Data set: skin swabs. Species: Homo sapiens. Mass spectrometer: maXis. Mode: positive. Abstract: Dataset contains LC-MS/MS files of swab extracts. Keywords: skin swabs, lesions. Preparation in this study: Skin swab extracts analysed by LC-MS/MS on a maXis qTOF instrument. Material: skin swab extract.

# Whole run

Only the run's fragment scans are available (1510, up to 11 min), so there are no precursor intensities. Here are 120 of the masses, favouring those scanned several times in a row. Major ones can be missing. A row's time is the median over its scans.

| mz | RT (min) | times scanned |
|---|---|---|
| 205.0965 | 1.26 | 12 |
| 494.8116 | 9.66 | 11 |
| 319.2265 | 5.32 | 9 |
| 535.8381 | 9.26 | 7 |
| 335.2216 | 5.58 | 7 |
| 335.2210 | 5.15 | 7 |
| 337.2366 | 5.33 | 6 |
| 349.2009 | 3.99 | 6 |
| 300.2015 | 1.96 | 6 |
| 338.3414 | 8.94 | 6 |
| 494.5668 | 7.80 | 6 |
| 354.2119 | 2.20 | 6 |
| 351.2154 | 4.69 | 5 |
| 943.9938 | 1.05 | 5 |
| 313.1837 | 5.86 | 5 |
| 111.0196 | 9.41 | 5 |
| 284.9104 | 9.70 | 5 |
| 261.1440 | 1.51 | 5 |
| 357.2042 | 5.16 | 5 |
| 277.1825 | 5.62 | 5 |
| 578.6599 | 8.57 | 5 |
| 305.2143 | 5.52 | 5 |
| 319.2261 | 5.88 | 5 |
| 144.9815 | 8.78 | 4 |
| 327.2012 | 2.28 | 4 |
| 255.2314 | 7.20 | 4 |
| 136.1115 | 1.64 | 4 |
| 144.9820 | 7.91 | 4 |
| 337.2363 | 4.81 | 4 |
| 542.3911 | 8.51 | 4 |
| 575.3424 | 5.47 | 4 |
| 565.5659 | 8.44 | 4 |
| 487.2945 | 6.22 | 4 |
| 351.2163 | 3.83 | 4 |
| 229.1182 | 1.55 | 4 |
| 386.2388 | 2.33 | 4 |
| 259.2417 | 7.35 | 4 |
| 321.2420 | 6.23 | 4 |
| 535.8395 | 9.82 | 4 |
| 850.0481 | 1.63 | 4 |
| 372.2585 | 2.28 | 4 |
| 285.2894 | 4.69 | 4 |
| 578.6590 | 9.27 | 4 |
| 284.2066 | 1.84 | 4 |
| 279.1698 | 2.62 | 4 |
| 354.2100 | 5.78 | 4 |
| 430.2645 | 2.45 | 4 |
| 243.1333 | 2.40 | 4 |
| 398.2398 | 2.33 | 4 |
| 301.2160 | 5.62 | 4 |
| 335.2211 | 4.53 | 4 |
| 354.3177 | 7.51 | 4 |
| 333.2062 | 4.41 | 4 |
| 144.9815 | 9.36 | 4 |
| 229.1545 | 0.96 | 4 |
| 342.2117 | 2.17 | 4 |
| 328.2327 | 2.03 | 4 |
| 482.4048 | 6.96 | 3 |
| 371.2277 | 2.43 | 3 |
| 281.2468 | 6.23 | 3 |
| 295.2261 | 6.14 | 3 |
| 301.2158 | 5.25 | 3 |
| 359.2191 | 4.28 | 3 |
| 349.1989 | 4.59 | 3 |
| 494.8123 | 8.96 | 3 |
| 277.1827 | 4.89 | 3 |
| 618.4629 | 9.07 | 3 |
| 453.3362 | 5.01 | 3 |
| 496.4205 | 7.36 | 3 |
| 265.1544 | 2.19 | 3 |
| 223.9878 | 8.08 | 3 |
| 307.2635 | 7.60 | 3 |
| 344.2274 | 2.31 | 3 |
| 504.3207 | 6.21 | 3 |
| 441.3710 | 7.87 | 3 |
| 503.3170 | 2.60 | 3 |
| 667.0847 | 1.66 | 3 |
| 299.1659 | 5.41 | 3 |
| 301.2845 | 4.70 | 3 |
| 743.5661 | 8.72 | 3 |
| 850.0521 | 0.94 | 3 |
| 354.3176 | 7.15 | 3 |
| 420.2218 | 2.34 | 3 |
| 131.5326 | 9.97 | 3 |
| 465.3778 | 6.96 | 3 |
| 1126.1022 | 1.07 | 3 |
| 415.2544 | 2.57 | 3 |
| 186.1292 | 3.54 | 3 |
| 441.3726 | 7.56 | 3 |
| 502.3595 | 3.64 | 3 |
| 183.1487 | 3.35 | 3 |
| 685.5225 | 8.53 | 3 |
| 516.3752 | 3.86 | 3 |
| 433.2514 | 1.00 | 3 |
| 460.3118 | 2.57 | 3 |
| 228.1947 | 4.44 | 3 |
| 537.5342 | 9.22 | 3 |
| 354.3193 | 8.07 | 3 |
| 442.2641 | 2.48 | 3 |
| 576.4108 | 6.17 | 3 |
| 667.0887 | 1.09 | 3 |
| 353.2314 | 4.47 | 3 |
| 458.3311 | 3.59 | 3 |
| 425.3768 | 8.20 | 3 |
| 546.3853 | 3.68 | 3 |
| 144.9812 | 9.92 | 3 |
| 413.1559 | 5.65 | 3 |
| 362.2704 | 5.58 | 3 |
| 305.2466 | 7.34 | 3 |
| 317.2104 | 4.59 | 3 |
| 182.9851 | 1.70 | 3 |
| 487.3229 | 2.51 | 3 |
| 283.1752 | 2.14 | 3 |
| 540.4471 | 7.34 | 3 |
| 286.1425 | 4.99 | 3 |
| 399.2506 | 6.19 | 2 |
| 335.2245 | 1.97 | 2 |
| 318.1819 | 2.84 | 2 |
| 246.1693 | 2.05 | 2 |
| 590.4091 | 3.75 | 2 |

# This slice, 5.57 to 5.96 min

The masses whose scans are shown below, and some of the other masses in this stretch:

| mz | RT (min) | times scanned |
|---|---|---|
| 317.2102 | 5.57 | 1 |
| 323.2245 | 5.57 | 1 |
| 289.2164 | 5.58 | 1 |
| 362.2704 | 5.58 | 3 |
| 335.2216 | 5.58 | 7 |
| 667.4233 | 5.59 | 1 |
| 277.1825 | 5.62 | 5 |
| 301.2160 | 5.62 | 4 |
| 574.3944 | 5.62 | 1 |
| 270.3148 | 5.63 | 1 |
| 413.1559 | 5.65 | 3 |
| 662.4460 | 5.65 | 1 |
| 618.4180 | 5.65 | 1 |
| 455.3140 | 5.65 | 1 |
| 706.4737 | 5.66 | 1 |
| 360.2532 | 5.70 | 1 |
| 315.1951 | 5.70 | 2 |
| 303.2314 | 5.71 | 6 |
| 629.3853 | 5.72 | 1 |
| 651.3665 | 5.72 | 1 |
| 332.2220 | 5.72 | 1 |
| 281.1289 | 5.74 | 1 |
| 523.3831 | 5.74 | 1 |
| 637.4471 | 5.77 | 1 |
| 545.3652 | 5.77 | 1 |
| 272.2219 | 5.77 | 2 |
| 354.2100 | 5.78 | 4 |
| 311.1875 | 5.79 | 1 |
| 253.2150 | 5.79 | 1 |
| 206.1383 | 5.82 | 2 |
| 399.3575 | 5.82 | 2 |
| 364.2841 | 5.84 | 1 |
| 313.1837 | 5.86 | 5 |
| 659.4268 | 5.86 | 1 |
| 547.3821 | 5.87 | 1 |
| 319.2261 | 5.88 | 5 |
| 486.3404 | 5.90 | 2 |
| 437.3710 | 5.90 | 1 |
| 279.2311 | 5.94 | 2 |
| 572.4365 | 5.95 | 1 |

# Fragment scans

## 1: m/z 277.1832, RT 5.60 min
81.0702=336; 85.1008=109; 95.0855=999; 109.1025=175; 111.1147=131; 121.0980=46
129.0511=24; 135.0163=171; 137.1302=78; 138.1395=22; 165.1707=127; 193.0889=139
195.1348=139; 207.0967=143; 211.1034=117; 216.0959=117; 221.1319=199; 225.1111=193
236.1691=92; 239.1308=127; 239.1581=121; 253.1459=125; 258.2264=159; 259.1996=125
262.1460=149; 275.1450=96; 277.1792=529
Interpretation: Low-mass fragments fit 109.1025 C8H13+, 85.1008 C6H13+.

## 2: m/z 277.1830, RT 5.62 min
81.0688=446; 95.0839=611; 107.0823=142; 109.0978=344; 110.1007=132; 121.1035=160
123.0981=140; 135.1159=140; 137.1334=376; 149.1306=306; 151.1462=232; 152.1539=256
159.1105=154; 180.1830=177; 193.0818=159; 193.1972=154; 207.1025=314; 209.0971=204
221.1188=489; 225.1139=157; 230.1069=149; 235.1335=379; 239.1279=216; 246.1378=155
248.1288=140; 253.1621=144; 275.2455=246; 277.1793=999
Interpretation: Neutral losses: C4H8 to 221.1188. Low-mass fragments fit 137.1334 C10H17+. Formula candidates: C14H29O3S+, score 0.09.

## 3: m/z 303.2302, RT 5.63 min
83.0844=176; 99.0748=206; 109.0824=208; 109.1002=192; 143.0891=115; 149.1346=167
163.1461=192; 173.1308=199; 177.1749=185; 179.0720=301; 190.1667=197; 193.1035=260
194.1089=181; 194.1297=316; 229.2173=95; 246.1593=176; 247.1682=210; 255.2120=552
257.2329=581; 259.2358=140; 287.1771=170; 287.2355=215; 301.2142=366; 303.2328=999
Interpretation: Composition C20H31O2+; not identified further. A better scan would help confirm this.

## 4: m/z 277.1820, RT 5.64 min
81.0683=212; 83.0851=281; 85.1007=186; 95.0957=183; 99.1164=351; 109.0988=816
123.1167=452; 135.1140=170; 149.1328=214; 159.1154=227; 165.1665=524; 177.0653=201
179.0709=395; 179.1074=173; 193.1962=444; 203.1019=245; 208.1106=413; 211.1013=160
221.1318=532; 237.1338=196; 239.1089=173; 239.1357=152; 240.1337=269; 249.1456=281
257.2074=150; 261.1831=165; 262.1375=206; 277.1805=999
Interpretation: Low-mass fragments fit 149.1328 C11H17+, 99.1164 C7H15+, 85.1007 C6H13+, 83.0851 C6H11+.

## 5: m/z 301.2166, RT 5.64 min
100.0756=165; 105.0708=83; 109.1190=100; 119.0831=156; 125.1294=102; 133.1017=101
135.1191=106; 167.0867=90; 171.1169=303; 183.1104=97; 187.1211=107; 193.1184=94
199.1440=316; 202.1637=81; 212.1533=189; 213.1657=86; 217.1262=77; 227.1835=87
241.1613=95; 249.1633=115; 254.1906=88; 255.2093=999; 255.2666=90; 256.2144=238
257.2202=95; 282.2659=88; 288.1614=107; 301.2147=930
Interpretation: Ion formula probably C20H29O2+. Estimated probability 0.89.
Peak assignments:
- 301.2147 = C20H29O2+ (precursor)
- 255.2093 = C19H27+ loss of CH2O2
- 249.1633 = C19H21+
- 213.1657 = C16H21+ loss of C4H8O2
- 171.1169 = C13H15+ loss of C7H14O2
- 133.1017 = C10H13+ loss of C10H16O2
- 105.0708 = C8H9+ loss of C12H20O2

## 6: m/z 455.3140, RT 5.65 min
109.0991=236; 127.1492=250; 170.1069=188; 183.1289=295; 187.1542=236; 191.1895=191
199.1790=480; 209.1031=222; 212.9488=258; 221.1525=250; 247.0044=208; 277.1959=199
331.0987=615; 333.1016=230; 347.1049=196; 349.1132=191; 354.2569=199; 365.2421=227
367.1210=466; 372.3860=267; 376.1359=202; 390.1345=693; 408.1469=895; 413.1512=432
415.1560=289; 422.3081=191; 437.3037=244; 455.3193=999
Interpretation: Neutral losses: H2O to 437.3037. Low-mass fragments fit 127.1492 C9H19+.

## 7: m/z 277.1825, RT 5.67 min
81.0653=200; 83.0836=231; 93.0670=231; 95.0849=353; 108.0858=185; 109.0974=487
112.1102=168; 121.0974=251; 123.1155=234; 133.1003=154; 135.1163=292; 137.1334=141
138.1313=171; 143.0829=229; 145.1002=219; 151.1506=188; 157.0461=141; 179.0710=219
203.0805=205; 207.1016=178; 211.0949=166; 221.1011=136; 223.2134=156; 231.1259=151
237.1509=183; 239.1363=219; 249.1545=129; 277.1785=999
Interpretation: Low-mass fragments fit 137.1334 C10H17+, 112.1102 C7H14N+, 83.0836 C6H11+.

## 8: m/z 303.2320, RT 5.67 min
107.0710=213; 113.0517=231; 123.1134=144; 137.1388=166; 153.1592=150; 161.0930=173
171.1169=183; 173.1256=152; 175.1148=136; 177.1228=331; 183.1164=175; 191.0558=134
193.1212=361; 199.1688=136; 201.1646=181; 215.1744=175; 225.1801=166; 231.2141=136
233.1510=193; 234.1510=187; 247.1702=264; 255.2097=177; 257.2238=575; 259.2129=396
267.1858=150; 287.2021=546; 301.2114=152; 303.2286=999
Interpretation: Composition C20H31O2+; not identified further. Some main peaks are unassigned, so the spectrum may be mixed.

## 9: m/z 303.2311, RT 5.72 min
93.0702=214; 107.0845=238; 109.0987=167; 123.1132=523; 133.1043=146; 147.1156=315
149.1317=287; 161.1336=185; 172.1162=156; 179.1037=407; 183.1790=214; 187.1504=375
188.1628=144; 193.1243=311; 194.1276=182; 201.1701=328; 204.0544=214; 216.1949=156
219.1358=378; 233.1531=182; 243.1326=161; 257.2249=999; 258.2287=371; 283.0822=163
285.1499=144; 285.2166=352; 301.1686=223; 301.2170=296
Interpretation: Neutral losses: CH2O2 to 257.2249. Low-mass fragments fit 93.0702 C7H9+.

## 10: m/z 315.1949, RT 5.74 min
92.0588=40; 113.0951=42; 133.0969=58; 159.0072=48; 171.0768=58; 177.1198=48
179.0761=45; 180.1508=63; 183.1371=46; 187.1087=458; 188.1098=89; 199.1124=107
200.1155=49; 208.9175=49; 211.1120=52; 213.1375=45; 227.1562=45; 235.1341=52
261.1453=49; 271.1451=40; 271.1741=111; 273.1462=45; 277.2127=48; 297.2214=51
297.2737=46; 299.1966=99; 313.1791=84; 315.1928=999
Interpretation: Composition C20H27O3+; not identified further. A better scan would help confirm this.

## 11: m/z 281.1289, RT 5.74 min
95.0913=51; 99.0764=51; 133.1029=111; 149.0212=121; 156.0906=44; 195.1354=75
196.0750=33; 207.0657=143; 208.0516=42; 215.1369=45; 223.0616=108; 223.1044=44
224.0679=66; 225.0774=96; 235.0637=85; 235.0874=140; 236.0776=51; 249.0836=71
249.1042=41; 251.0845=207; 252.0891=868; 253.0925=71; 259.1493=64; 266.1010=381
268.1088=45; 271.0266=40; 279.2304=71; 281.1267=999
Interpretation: C17H17N2O2+; most likely C17H16N2O2 as [M+H]+. No structure assigned. Estimated probability 0.84. Likely class: Anthracenes.
Peak assignments:
- 281.1267 = C17H17N2O2+ (precursor)
- 249.1042 = C16H13N2O+ loss of CH4O
- 235.0874 = C15H11N2O+ loss of C2H6O
- 224.0679 = C14H10NO2+ loss of C3H7N
Possible structures for C17H16N2O2 [M+H]+ (probability):
- 48% 1-(ethylamino)-4-(methylamino)anthracene-9,10-dione, CCNc1ccc(NC)c2c1C(=O)c1ccccc1C2=O
- 52% not listed

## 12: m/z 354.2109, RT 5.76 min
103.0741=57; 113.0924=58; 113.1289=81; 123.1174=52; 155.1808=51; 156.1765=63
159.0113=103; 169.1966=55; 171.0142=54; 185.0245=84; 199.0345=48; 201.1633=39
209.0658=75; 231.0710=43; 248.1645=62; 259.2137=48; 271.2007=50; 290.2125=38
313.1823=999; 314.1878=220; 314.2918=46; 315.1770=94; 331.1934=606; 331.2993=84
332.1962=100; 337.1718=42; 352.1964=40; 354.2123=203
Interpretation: Low-mass fragments fit 169.1966 C12H25+, 155.1808 C11H23+, 123.1174 C9H15+.

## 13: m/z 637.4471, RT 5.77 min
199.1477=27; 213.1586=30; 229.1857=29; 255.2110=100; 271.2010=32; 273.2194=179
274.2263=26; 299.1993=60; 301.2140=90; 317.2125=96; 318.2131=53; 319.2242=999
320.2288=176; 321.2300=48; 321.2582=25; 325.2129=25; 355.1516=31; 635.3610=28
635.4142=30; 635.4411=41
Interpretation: Composition C40H61O6+; not identified further. Estimated probability 1.00.
Peak assignments:
- 319.2242 = C20H31O3+
- 317.2125 = C20H29O3+
- 301.2140 = C20H29O2+
- 299.1993 = C20H27O2+
- 273.2194 = C19H29O+
- 255.2110 = C19H27+

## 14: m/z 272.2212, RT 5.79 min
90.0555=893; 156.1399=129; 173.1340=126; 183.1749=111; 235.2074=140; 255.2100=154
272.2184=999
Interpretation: C15H30NO3+; most likely C15H29NO3 as [M+H]+. No structure assigned. Estimated probability 0.73. Likely class: Carboxylic acids and derivatives.
Peak assignments:
- 272.2184 = C15H30NO3+ (precursor)
- 183.1749 = C12H23O+ loss of C3H7NO2
- 173.1340 = C13H17+
- 156.1399 = C9H18NO+ loss of C6H12O2
- 90.0555 = C3H8NO2+ loss of C12H22O

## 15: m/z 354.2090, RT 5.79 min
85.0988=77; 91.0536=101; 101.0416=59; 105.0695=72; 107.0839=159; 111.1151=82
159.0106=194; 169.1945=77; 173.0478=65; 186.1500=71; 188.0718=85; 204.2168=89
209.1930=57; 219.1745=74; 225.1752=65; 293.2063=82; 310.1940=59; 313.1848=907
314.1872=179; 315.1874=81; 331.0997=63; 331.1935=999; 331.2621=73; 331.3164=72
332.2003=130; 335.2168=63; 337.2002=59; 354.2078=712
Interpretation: Low-mass fragments fit 169.1945 C12H25+, 111.1151 C8H15+.

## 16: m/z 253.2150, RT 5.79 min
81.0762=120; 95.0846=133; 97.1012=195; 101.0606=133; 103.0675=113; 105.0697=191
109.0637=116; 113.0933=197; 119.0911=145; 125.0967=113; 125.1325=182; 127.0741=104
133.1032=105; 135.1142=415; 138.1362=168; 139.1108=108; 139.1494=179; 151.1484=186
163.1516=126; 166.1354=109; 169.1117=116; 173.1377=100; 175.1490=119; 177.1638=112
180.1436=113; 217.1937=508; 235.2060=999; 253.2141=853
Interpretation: Composition C16H29O2+; not identified further. Estimated probability 0.96.
Peak assignments:
- 253.2141 = C16H29O2+ (precursor)
- 235.2060 = C16H27O+ loss of H2O
- 217.1937 = C16H25+ loss of 2 H2O
- 177.1638 = C13H21+ loss of C3H8O2
- 175.1490 = C13H19+
- 151.1484 = C11H19+ loss of C5H10O2
- 139.1494 = C10H19+ loss of C6H10O2
- 139.1108 = C9H15O+ loss of C7H14O
- 127.0741 = C7H11O2+ loss of C9H18
- 125.1325 = C9H17+ loss of C7H12O2
- 125.0967 = C8H13O+ loss of C8H16O
- 109.0637 = C7H9O+ loss of C9H20O
- 105.0697 = C8H9+
- 101.0606 = C5H9O2+ loss of C11H20
- 97.1012 = C7H13+ loss of C9H16O2
- 95.0846 = C7H11+ loss of C9H18O2

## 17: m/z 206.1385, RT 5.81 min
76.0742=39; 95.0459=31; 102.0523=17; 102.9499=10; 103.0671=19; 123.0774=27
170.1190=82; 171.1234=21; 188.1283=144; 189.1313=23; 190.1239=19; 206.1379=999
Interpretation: [M+H]+ of C9H19NO4; probably Dexpanthenol, CC(C)(CO)C(O)C(=O)NCCCO or a near isomer. Estimated probability 0.88. Likely class: Fatty Acyls.
Peak assignments:
- 206.1379 = C9H20NO4+ (precursor)
- 188.1283 = C9H18NO3+ loss of H2O
- 170.1190 = C9H16NO2+ loss of 2 H2O
- 76.0742 = C3H10NO+ loss of C6H10O3
Possible structures for C9H19NO4 [M+H]+ (probability):
- 44% Dexpanthenol, CC(C)(CO)C(O)C(=O)NCCCO
- 56% not listed

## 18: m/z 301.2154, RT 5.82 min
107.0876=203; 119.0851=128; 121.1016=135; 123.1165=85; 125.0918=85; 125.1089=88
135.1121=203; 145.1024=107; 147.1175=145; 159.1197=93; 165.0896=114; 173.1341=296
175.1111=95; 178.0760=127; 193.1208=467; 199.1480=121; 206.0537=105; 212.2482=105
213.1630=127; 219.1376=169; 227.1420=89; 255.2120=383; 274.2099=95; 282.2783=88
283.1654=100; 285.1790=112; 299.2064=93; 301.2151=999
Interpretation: Composition C20H29O2+; not identified further.

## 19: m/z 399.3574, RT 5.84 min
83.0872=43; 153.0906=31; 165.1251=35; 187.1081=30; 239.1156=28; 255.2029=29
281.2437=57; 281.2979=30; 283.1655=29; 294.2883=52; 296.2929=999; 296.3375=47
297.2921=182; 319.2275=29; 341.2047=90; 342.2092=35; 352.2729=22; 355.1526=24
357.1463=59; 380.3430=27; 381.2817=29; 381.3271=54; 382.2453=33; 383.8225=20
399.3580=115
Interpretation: [M+H]+ of C23H46N2O3; probably pendecamaine, CCCCCCCCCCCCCCCC(=O)NCCC[N+](C)(C)CC(=O)[O-] or a near isomer. Estimated probability 0.78. Likely class: Carboxylic acids and derivatives.
Peak assignments:
- 399.3580 = C23H47N2O3+ (precursor)
- 297.2921 = C18H37N2O+ loss of C5H10O2
- 296.2929 = C19H38NO+ loss of C4H9NO2
- 83.0872 = C6H11+

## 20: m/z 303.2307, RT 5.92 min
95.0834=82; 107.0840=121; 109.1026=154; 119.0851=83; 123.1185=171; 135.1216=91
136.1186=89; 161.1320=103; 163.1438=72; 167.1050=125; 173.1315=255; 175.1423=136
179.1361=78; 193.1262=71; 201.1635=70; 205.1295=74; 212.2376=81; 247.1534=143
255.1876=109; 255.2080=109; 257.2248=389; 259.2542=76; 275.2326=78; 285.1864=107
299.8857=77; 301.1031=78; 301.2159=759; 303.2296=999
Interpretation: Composition C20H31O2+; not identified further.

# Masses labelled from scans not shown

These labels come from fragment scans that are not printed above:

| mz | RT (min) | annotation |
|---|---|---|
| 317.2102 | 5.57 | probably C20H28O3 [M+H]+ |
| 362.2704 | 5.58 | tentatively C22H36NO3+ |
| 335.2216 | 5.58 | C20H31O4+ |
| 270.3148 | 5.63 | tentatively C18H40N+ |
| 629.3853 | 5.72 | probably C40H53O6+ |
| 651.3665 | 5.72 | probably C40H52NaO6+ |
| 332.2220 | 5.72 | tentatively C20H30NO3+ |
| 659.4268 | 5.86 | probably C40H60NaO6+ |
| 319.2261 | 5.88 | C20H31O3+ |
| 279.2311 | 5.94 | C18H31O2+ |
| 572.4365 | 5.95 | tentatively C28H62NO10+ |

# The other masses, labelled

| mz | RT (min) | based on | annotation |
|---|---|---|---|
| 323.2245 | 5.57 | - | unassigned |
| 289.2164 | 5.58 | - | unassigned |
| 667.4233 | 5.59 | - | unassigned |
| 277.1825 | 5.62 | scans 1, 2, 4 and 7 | unassigned |
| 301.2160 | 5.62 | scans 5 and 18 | tentatively C20H29O2+ |
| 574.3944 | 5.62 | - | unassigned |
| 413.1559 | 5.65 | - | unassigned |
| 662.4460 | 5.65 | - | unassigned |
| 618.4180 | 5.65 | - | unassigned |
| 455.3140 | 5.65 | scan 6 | unassigned |
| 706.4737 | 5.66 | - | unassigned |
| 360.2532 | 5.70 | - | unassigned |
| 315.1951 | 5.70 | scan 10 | probably C20H27O3+ |
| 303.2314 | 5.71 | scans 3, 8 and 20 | probably C20H31O2+ |
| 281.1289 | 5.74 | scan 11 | probably C17H16N2O2 [M+H]+ |
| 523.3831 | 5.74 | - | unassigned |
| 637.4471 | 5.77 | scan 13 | C40H61O6+ |
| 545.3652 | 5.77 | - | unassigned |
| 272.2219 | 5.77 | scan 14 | probably C15H29NO3 [M+H]+ |
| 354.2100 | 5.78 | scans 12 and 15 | unassigned |
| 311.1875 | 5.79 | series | probably a PEG-type polymer or detergent, one of a series with steps of C2H4O |
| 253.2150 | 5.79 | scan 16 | C16H29O2+ |
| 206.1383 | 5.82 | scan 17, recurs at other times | likely Dexpanthenol or an isomer, C9H19NO4 [M+H]+ (perhaps background, or a peak's tail) |
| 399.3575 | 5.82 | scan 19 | likely pendecamaine or an isomer, C23H46N2O3 [M+H]+, usually a lab contaminant |
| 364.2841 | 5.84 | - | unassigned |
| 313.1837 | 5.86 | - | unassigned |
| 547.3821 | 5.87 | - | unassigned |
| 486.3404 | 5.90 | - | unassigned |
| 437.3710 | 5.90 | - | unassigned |